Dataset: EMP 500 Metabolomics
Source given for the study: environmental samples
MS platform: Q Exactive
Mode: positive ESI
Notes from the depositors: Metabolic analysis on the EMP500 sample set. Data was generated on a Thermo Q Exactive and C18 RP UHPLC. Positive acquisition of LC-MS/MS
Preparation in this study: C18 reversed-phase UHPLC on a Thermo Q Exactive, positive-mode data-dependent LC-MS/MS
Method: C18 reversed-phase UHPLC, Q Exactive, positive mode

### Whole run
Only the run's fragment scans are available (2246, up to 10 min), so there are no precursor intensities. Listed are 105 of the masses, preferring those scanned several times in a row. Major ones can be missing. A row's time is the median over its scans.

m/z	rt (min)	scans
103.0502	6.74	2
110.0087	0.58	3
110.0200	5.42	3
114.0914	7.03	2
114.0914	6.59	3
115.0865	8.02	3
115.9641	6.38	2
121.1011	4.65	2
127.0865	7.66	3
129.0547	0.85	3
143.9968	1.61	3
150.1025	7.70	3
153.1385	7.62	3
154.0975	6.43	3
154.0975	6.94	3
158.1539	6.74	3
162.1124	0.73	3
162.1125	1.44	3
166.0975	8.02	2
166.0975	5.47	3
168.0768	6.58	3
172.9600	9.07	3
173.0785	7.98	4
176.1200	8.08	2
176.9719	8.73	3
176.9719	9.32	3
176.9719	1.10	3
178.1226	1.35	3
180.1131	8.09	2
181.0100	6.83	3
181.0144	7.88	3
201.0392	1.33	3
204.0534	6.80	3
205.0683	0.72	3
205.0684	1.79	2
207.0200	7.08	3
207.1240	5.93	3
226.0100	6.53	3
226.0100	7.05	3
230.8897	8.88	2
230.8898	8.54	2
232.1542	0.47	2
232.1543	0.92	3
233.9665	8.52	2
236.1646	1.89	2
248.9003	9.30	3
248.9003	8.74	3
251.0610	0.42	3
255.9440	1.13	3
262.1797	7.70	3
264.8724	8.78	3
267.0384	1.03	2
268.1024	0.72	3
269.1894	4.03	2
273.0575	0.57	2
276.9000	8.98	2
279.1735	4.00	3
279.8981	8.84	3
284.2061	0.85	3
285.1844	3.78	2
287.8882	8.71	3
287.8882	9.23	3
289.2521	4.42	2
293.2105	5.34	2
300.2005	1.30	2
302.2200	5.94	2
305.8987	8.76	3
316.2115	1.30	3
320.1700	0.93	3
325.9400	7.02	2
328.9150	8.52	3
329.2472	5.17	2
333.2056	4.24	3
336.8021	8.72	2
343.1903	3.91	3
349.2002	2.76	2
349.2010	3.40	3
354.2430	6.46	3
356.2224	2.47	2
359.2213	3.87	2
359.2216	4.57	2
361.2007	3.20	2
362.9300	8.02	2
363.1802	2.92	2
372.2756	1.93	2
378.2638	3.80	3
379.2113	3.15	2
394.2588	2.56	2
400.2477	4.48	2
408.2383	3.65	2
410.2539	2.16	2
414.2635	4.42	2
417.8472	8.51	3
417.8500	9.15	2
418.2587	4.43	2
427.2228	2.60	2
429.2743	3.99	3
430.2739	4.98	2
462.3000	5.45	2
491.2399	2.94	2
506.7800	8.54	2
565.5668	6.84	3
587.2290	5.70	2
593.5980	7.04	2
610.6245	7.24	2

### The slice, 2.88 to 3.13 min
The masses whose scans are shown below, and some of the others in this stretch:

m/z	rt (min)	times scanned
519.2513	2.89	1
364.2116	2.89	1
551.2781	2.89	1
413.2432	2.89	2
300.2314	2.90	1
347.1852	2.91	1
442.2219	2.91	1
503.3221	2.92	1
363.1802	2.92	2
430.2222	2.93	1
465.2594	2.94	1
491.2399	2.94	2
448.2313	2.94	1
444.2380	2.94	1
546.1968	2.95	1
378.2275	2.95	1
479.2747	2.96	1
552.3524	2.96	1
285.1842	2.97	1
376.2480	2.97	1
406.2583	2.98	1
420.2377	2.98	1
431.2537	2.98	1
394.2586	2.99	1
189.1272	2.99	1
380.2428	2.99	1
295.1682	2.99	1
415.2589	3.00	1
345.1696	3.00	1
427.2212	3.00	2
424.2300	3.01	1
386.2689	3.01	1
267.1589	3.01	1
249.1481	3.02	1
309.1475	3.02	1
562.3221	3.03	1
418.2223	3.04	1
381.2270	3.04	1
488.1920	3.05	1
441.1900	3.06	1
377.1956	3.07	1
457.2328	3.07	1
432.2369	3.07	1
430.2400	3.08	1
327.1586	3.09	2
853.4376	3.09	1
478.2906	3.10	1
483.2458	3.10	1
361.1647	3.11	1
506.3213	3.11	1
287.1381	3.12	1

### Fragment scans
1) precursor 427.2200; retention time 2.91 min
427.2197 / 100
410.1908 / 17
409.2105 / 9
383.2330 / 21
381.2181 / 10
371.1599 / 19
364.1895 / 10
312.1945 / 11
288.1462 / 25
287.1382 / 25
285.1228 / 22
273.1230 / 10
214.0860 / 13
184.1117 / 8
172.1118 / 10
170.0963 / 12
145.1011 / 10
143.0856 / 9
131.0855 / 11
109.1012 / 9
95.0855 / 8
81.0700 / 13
Mass differences fit H2O to 409.2105. Low-mass fragments fit 172.1118 C12H14N+, 170.0963 C12H12N+, 143.0856 C11H11+, 109.1012 C8H13+, 95.0855 C7H11+, 81.0700 C6H9+.

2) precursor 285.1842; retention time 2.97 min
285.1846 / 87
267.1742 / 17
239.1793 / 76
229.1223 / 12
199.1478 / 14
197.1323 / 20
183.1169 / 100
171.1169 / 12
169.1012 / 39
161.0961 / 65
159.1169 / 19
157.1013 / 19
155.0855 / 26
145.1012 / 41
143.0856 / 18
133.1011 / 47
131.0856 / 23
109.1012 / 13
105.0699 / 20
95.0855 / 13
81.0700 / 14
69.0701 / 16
Composition C19H25O2+; not identified further.
Peak assignments: m/z 285.1846 C19H25O2+ (precursor); m/z 267.1742 C19H23O+; m/z 239.1793 C18H23+; m/z 229.1223 C15H17O2+; m/z 199.1478 C15H19+; m/z 197.1323 C15H17+; m/z 183.1169 C14H15+; m/z 171.1169 C13H15+; m/z 169.1012 C13H13+; m/z 161.0961 C11H13O+; m/z 159.1169 C12H15+; m/z 157.1013 C12H13+; m/z 155.0855 C12H11+; m/z 143.0856 C11H11+; m/z 133.1011 C10H13+; m/z 109.1012 C8H13+; m/z 105.0699 C8H9+; m/z 95.0855 C7H11+; m/z 81.0700 C6H9+; m/z 69.0701 C5H9+

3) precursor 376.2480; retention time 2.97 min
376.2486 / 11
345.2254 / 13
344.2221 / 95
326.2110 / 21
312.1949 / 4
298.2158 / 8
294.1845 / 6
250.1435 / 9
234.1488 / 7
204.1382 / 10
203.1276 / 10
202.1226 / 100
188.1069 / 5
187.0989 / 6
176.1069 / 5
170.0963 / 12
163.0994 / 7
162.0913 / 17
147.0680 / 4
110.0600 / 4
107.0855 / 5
Likely formula C22H33NO4 ([M+H]+, ion C22H34NO4+).
Peak assignments: m/z 376.2486 C22H34NO4+ (precursor); m/z 344.2221 C21H30NO3+; m/z 326.2110 C21H28NO2+; m/z 312.1949 C20H26NO2+; m/z 298.2158 C20H28NO+; m/z 294.1845 C20H24NO+; m/z 250.1435 C14H20NO3+; m/z 234.1488 C14H20NO2+; m/z 204.1382 C13H18NO+; m/z 202.1226 C13H16NO+; m/z 188.1069 C12H14NO+; m/z 176.1069 C11H14NO+; m/z 170.0963 C12H12N+; m/z 162.0913 C10H12NO+; m/z 110.0600 C6H8NO+; m/z 107.0855 C8H11+

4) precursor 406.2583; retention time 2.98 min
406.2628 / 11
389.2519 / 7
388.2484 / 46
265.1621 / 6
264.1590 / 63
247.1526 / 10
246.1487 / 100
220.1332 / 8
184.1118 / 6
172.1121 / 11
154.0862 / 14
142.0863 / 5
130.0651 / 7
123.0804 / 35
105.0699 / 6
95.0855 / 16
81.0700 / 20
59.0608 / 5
Likely formula C23H35NO5 ([M+H]+, ion C23H36NO5+).
Peak assignments: m/z 406.2628 C23H36NO5+ (precursor); m/z 388.2484 C23H34NO4+; m/z 264.1590 C15H22NO3+; m/z 246.1487 C15H20NO2+; m/z 220.1332 C13H18NO2+; m/z 184.1118 C13H14N+; m/z 172.1121 C12H14N+; m/z 154.0862 C8H12NO2+; m/z 142.0863 C7H12NO2+; m/z 130.0651 C9H8N+; m/z 123.0804 C8H11O+; m/z 105.0699 C8H9+; m/z 95.0855 C7H11+; m/z 81.0700 C6H9+

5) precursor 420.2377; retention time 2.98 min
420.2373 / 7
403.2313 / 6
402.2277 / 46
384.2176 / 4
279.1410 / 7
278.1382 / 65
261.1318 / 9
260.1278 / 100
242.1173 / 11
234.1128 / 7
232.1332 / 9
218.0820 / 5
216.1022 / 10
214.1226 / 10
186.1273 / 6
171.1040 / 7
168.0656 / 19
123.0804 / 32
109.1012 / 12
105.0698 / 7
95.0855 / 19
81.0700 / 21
Tentative composition C23H34NO6+.
Ranked candidates for C23H33NO6 [M+H]+: Strophanthidin oxime, CC12CCC3C(CCC4(O)CC(O)CCC34C=NO)C1(O)CCC2C1=COC(=O)C1 (0.14); CC12CCC3C(CCC4(O)CC(O)CCC34C=NO)C1(O)CCC2C1=CC(=O)OC1 (0.12); CC12CCC3C(CCC4(O)CC(O)CCC34CN=O)C1(O)CCC2C1=CC(=O)OC1 (0.05); other (0.69)
Peak assignments: m/z 420.2373 C23H34NO6+ (precursor); m/z 402.2277 C23H32NO5+; m/z 384.2176 C23H30NO4+; m/z 278.1382 C15H20NO4+; m/z 260.1278 C15H18NO3+; m/z 242.1173 C15H16NO2+; m/z 234.1128 C13H16NO3+; m/z 232.1332 C14H18NO2+; m/z 218.0820 C12H12NO3+; m/z 216.1022 C13H14NO2+; m/z 214.1226 C14H16NO+; m/z 186.1273 C13H16N+; m/z 168.0656 C8H10NO3+; m/z 123.0804 C8H11O+; m/z 109.1012 C8H13+; m/z 105.0698 C8H9+; m/z 95.0855 C7H11+; m/z 81.0700 C6H9+

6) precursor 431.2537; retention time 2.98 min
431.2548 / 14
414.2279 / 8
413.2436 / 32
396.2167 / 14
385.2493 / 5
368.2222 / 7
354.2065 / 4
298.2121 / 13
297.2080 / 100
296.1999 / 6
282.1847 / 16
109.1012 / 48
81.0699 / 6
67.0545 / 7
Likely formula C24H34N2O5 ([M+H]+, ion C24H35N2O5+).
Peak assignments: m/z 431.2548 C24H35N2O5+ (precursor); m/z 414.2279 C24H32NO5+; m/z 413.2436 C24H33N2O4+; m/z 396.2167 C24H30NO4+; m/z 385.2493 C23H33N2O3+; m/z 368.2222 C23H30NO3+; m/z 354.2065 C22H28NO3+; m/z 297.2080 C20H27NO+•; m/z 296.1999 C20H26NO+; m/z 282.1847 C19H24NO+; m/z 109.1012 C8H13+; m/z 81.0699 C6H9+; m/z 67.0545 C5H7+

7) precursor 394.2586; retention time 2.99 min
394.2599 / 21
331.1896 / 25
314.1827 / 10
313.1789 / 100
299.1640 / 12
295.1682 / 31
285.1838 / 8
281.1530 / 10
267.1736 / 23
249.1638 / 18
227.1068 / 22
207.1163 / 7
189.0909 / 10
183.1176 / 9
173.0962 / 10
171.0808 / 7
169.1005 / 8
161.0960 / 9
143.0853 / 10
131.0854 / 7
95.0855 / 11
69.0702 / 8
Tentative composition C22H36NO5+.
Peak assignments: m/z 394.2599 C22H36NO5+ (precursor); m/z 331.1896 C20H27O4+; m/z 313.1789 C20H25O3+; m/z 299.1640 C19H23O3+; m/z 295.1682 C20H23O2+; m/z 285.1838 C19H25O2+; m/z 281.1530 C19H21O2+; m/z 267.1736 C19H23O+; m/z 249.1638 C19H21+; m/z 207.1163 C16H15+; m/z 189.0909 C12H13O2+; m/z 183.1176 C14H15+; m/z 173.0962 C12H13O+; m/z 171.0808 C12H11O+; m/z 169.1005 C13H13+; m/z 161.0960 C11H13O+; m/z 143.0853 C11H11+; m/z 95.0855 C7H11+; m/z 69.0702 C5H9+

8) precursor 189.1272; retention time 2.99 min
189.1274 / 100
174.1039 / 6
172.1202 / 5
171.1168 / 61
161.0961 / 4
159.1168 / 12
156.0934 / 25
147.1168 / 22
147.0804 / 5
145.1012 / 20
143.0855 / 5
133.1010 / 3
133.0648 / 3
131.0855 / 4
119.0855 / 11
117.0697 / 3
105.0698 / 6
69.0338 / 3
Composition C13H17O+; not identified further.
Peak assignments: m/z 189.1274 C13H17O+ (precursor); m/z 171.1168 C13H15+; m/z 161.0961 C11H13O+; m/z 159.1168 C12H15+; m/z 156.0934 C12H12+•; m/z 147.1168 C11H15+; m/z 147.0804 C10H11O+; m/z 143.0855 C11H11+; m/z 133.1010 C10H13+; m/z 133.0648 C9H9O+; m/z 119.0855 C9H11+; m/z 117.0697 C9H9+; m/z 105.0698 C8H9+; m/z 69.0338 C4H5O+

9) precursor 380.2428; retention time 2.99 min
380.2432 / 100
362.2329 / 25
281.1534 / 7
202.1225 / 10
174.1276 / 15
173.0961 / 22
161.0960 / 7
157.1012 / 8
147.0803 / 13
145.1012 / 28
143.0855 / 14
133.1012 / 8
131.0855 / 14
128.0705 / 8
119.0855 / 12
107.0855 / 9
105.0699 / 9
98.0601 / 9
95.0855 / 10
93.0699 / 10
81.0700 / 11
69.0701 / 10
Composition C21H34NO5+; not identified further.
Peak assignments: m/z 380.2432 C21H34NO5+ (precursor); m/z 362.2329 C21H32NO4+; m/z 281.1534 C19H21O2+; m/z 202.1225 C13H16NO+; m/z 174.1276 C12H16N+; m/z 173.0961 C12H13O+; m/z 161.0960 C11H13O+; m/z 157.1012 C12H13+; m/z 147.0803 C10H11O+; m/z 143.0855 C11H11+; m/z 133.1012 C10H13+; m/z 128.0705 C6H10NO2+; m/z 119.0855 C9H11+; m/z 107.0855 C8H11+; m/z 105.0699 C8H9+; m/z 98.0601 C5H8NO+; m/z 95.0855 C7H11+; m/z 93.0699 C7H9+; m/z 81.0700 C6H9+; m/z 69.0701 C5H9+

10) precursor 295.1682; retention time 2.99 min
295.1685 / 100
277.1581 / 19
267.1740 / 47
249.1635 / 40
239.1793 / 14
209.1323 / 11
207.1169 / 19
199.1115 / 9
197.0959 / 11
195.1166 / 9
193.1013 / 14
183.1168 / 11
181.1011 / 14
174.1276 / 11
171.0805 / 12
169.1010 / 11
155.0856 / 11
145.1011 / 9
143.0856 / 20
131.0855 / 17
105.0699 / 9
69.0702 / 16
Composition C20H23O2+; not identified further. Likely class: Prenol lipids.
Peak assignments: m/z 295.1685 C20H23O2+ (precursor); m/z 277.1581 C20H21O+; m/z 267.1740 C19H23O+; m/z 249.1635 C19H21+; m/z 239.1793 C18H23+; m/z 209.1323 C16H17+; m/z 207.1169 C16H15+; m/z 199.1115 C14H15O+; m/z 197.0959 C14H13O+; m/z 195.1166 C15H15+; m/z 193.1013 C15H13+; m/z 183.1168 C14H15+; m/z 181.1011 C14H13+; m/z 171.0805 C12H11O+; m/z 169.1010 C13H13+; m/z 155.0856 C12H11+; m/z 143.0856 C11H11+; m/z 105.0699 C8H9+; m/z 69.0702 C5H9+

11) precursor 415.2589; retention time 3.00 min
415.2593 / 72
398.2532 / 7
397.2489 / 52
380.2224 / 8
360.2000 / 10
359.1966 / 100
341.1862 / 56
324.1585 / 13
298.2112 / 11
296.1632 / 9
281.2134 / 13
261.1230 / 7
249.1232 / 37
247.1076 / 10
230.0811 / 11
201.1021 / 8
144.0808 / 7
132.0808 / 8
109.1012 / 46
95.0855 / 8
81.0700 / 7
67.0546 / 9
Likely formula C24H34N2O4 ([M+H]+, ion C24H35N2O4+).
Peak assignments: m/z 415.2593 C24H35N2O4+ (precursor); m/z 397.2489 C24H33N2O3+; m/z 380.2224 C24H30NO3+; m/z 359.1966 C20H27N2O4+; m/z 341.1862 C20H25N2O3+; m/z 296.1632 C19H22NO2+; m/z 281.2134 C20H27N+•; m/z 261.1230 C14H17N2O3+; m/z 249.1232 C13H17N2O3+; m/z 247.1076 C13H15N2O3+; m/z 230.0811 C13H12NO3+; m/z 201.1021 C12H13N2O+; m/z 144.0808 C10H10N+; m/z 132.0808 C9H10N+; m/z 109.1012 C8H13+; m/z 95.0855 C7H11+; m/z 81.0700 C6H9+; m/z 67.0546 C5H7+

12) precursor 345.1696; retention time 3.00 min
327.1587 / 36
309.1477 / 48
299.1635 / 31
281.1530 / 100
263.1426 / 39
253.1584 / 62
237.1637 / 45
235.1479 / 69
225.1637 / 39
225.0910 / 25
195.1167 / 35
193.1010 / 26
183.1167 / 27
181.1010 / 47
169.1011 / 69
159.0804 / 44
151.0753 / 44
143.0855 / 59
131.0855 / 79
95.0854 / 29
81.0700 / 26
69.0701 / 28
Composition C20H25O5+; not identified further.
Peak assignments: m/z 327.1587 C20H23O4+; m/z 309.1477 C20H21O3+; m/z 299.1635 C19H23O3+; m/z 281.1530 C19H21O2+; m/z 263.1426 C19H19O+; m/z 253.1584 C18H21O+; m/z 237.1637 C18H21+; m/z 235.1479 C18H19+; m/z 225.1637 C17H21+; m/z 225.0910 C15H13O2+; m/z 195.1167 C15H15+; m/z 193.1010 C15H13+; m/z 183.1167 C14H15+; m/z 181.1010 C14H13+; m/z 169.1011 C13H13+; m/z 159.0804 C11H11O+; m/z 151.0753 C9H11O2+; m/z 143.0855 C11H11+; m/z 95.0854 C7H11+; m/z 81.0700 C6H9+; m/z 69.0701 C5H9+

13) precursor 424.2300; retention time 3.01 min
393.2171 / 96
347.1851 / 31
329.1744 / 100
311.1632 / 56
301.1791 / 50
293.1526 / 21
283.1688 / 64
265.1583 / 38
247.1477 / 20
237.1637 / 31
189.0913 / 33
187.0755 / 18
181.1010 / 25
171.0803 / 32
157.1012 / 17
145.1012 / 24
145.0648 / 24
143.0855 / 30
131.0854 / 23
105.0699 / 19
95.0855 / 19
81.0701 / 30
Likely formula C22H30O7 ([M+NH4]+, ion C22H34NO7+).
Peak assignments: m/z 347.1851 C20H27O5+; m/z 329.1744 C20H25O4+; m/z 311.1632 C20H23O3+; m/z 301.1791 C19H25O3+; m/z 293.1526 C20H21O2+; m/z 283.1688 C19H23O2+; m/z 265.1583 C19H21O+; m/z 247.1477 C19H19+; m/z 189.0913 C12H13O2+; m/z 187.0755 C12H11O2+; m/z 181.1010 C14H13+; m/z 171.0803 C12H11O+; m/z 157.1012 C12H13+; m/z 145.0648 C10H9O+; m/z 143.0855 C11H11+; m/z 105.0699 C8H9+; m/z 95.0855 C7H11+; m/z 81.0701 C6H9+

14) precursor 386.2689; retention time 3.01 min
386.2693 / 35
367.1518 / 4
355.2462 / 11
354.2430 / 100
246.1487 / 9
Tentative composition C24H36NO3+.
Peak assignments: m/z 386.2693 C24H36NO3+ (precursor); m/z 354.2430 C23H32NO2+; m/z 246.1487 C15H20NO2+

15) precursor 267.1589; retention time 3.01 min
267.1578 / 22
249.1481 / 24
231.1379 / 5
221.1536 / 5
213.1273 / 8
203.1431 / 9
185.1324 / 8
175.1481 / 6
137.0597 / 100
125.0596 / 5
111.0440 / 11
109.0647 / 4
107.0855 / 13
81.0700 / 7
Composition C15H23O4+; not identified further.
Peak assignments: m/z 267.1578 C15H23O4+ (precursor); m/z 249.1481 C15H21O3+; m/z 231.1379 C15H19O2+; m/z 221.1536 C14H21O2+; m/z 213.1273 C15H17O+; m/z 203.1431 C14H19O+; m/z 185.1324 C14H17+; m/z 175.1481 C13H19+; m/z 137.0597 C8H9O2+; m/z 125.0596 C7H9O2+; m/z 111.0440 C6H7O2+; m/z 109.0647 C7H9O+; m/z 107.0855 C8H11+; m/z 81.0700 C6H9+

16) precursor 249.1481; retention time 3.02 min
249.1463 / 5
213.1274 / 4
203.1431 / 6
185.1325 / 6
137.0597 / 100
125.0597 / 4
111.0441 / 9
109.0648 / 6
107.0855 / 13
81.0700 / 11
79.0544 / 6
Composition C15H21O3+; not identified further.
Peak assignments: m/z 249.1463 C15H21O3+ (precursor); m/z 213.1274 C15H17O+; m/z 203.1431 C14H19O+; m/z 185.1325 C14H17+; m/z 137.0597 C8H9O2+; m/z 125.0597 C7H9O2+; m/z 111.0441 C6H7O2+; m/z 109.0648 C7H9O+; m/z 107.0855 C8H11+; m/z 81.0700 C6H9+; m/z 79.0544 C6H7+

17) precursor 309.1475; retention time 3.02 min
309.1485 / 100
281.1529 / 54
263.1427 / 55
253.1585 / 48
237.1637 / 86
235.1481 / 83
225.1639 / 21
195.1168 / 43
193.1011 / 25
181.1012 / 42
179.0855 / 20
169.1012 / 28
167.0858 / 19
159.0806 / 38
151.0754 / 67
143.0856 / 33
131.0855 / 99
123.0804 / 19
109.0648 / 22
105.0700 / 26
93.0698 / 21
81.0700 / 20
Tentative composition C20H21O3+.
Peak assignments: m/z 309.1485 C20H21O3+ (precursor); m/z 281.1529 C19H21O2+; m/z 263.1427 C19H19O+; m/z 253.1585 C18H21O+; m/z 237.1637 C18H21+; m/z 235.1481 C18H19+; m/z 225.1639 C17H21+; m/z 195.1168 C15H15+; m/z 193.1011 C15H13+; m/z 181.1012 C14H13+; m/z 179.0855 C14H11+; m/z 169.1012 C13H13+; m/z 167.0858 C13H11+; m/z 159.0806 C11H11O+; m/z 151.0754 C9H11O2+; m/z 143.0856 C11H11+; m/z 123.0804 C8H11O+; m/z 109.0648 C7H9O+; m/z 105.0700 C8H9+; m/z 93.0698 C7H9+; m/z 81.0700 C6H9+

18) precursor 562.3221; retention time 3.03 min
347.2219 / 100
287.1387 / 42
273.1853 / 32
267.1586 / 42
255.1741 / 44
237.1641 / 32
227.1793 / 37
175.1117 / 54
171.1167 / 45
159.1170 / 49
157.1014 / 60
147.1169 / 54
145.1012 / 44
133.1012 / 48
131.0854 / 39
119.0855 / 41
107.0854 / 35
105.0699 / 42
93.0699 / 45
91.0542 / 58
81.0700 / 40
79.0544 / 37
Likely formula C27H44O11 ([M+NH4]+, ion C27H48NO11+).
Peak assignments: m/z 273.1853 C18H25O2+; m/z 267.1586 C15H23O4+; m/z 255.1741 C18H23O+; m/z 237.1641 C18H21+; m/z 227.1793 C17H23+; m/z 175.1117 C12H15O+; m/z 171.1167 C13H15+; m/z 159.1170 C12H15+; m/z 157.1014 C12H13+; m/z 147.1169 C11H15+; m/z 133.1012 C10H13+; m/z 119.0855 C9H11+; m/z 107.0854 C8H11+; m/z 105.0699 C8H9+; m/z 93.0699 C7H9+; m/z 91.0542 C7H7+; m/z 81.0700 C6H9+; m/z 79.0544 C6H7+

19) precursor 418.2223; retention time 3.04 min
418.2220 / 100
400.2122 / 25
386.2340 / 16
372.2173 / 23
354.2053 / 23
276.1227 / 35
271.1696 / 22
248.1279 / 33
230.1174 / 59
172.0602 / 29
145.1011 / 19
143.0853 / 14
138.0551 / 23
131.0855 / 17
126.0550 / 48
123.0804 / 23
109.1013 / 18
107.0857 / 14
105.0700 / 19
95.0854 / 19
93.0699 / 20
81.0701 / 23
Composition C23H32NO6+; not identified further.
Peak assignments: m/z 418.2220 C23H32NO6+ (precursor); m/z 400.2122 C23H30NO5+; m/z 372.2173 C22H30NO4+; m/z 354.2053 C22H28NO3+; m/z 276.1227 C15H18NO4+; m/z 271.1696 C18H23O2+; m/z 248.1279 C14H18NO3+; m/z 230.1174 C14H16NO2+; m/z 172.0602 C7H10NO4+; m/z 143.0853 C11H11+; m/z 138.0551 C7H8NO2+; m/z 126.0550 C6H8NO2+; m/z 123.0804 C8H11O+; m/z 109.1013 C8H13+; m/z 107.0857 C8H11+; m/z 105.0700 C8H9+; m/z 95.0854 C7H11+; m/z 93.0699 C7H9+; m/z 81.0701 C6H9+

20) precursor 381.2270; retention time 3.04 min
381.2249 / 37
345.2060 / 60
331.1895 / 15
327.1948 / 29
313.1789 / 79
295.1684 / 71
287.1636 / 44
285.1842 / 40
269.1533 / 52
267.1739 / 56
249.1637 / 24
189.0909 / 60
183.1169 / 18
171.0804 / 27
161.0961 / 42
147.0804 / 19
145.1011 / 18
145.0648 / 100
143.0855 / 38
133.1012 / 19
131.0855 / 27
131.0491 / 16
Tentative composition C21H33O6+.
Peak assignments: m/z 381.2249 C21H33O6+ (precursor); m/z 345.2060 C21H29O4+; m/z 331.1895 C20H27O4+; m/z 327.1948 C21H27O3+; m/z 313.1789 C20H25O3+; m/z 295.1684 C20H23O2+; m/z 287.1636 C18H23O3+; m/z 285.1842 C19H25O2+; m/z 269.1533 C18H21O2+; m/z 267.1739 C19H23O+; m/z 249.1637 C19H21+; m/z 189.0909 C12H13O2+; m/z 183.1169 C14H15+; m/z 171.0804 C12H11O+; m/z 161.0961 C11H13O+; m/z 147.0804 C10H11O+; m/z 145.0648 C10H9O+; m/z 143.0855 C11H11+; m/z 133.1012 C10H13+; m/z 131.0491 C9H7O+

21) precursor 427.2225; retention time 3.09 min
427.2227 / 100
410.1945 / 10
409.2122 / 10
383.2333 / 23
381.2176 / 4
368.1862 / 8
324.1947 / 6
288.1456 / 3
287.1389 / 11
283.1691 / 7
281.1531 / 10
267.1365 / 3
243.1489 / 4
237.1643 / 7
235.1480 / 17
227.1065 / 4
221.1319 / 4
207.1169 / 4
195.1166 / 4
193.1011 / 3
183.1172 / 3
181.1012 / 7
Composition C24H31N2O5+; not identified further.
Peak assignments: m/z 427.2227 C24H31N2O5+ (precursor); m/z 410.1945 C24H28NO5+; m/z 409.2122 C24H29N2O4+; m/z 383.2333 C23H31N2O3+; m/z 381.2176 C23H29N2O3+; m/z 368.1862 C22H26NO4+; m/z 324.1947 C21H26NO2+; m/z 288.1456 C16H20N2O3+•; m/z 287.1389 C16H19N2O3+; m/z 283.1691 C19H23O2+; m/z 281.1531 C19H21O2+; m/z 243.1489 C15H19N2O+; m/z 237.1643 C18H21+; m/z 235.1480 C18H19+; m/z 227.1065 C15H15O2+; m/z 221.1319 C17H17+; m/z 207.1169 C16H15+; m/z 195.1166 C15H15+; m/z 193.1011 C15H13+; m/z 183.1172 C14H15+; m/z 181.1012 C14H13+

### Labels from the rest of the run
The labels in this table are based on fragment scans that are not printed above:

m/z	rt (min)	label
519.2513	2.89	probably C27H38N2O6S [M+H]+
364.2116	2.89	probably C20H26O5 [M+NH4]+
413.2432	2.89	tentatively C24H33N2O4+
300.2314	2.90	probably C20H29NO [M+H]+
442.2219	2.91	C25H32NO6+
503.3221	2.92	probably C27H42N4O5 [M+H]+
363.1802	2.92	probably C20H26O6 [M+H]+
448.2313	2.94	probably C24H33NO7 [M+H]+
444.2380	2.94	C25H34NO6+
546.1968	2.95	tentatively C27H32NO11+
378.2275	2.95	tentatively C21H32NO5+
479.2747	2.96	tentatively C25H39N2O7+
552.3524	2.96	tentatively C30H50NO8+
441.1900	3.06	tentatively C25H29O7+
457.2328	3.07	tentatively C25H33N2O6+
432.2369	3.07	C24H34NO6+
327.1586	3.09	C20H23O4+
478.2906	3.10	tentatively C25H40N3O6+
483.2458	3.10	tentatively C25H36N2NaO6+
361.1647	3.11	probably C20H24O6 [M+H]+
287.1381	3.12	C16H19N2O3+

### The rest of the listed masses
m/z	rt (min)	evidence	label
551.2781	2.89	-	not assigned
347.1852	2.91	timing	probably [M+H]+ of the molecule that gives 364.2116 (C20H26O5)
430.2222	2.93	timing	probably [M+H-H2O]+ of the molecule that gives 448.2313 (C24H33NO7)
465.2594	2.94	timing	probably [M+NH4]+ of the molecule that gives 448.2313 (C24H33NO7)
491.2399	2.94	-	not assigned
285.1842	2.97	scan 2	C19H25O2+
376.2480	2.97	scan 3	probably C22H33NO4 [M+H]+
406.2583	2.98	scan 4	probably C23H35NO5 [M+H]+
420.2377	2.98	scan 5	tentatively C23H34NO6+
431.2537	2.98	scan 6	probably C24H34N2O5 [M+H]+
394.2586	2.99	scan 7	tentatively C22H36NO5+
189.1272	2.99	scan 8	C13H17O+
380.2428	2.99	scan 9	C21H34NO5+
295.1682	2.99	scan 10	C20H23O2+
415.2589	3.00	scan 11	probably C24H34N2O4 [M+H]+
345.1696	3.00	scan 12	C20H25O5+
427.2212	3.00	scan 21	C24H31N2O5+
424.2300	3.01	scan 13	probably C22H30O7 [M+NH4]+
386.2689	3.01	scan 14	tentatively C24H36NO3+
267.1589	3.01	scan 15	C15H23O4+
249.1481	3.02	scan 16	C15H21O3+
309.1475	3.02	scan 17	tentatively C20H21O3+
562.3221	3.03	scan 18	probably C27H44O11 [M+NH4]+
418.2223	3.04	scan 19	C23H32NO6+
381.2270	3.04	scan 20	tentatively C21H33O6+
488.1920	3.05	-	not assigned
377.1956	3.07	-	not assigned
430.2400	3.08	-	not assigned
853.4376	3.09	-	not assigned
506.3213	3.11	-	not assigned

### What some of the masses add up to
- At 2.89 min, 2 masses probably come from one molecule, C20H26O5: 364.2116 [M+NH4]+ and 347.1852 [M+H]+.
- At 2.94 min, 3 masses probably come from one molecule, C24H33NO7: 448.2313 [M+H]+, 465.2594 [M+NH4]+ and 430.2222 [M+H-H2O]+.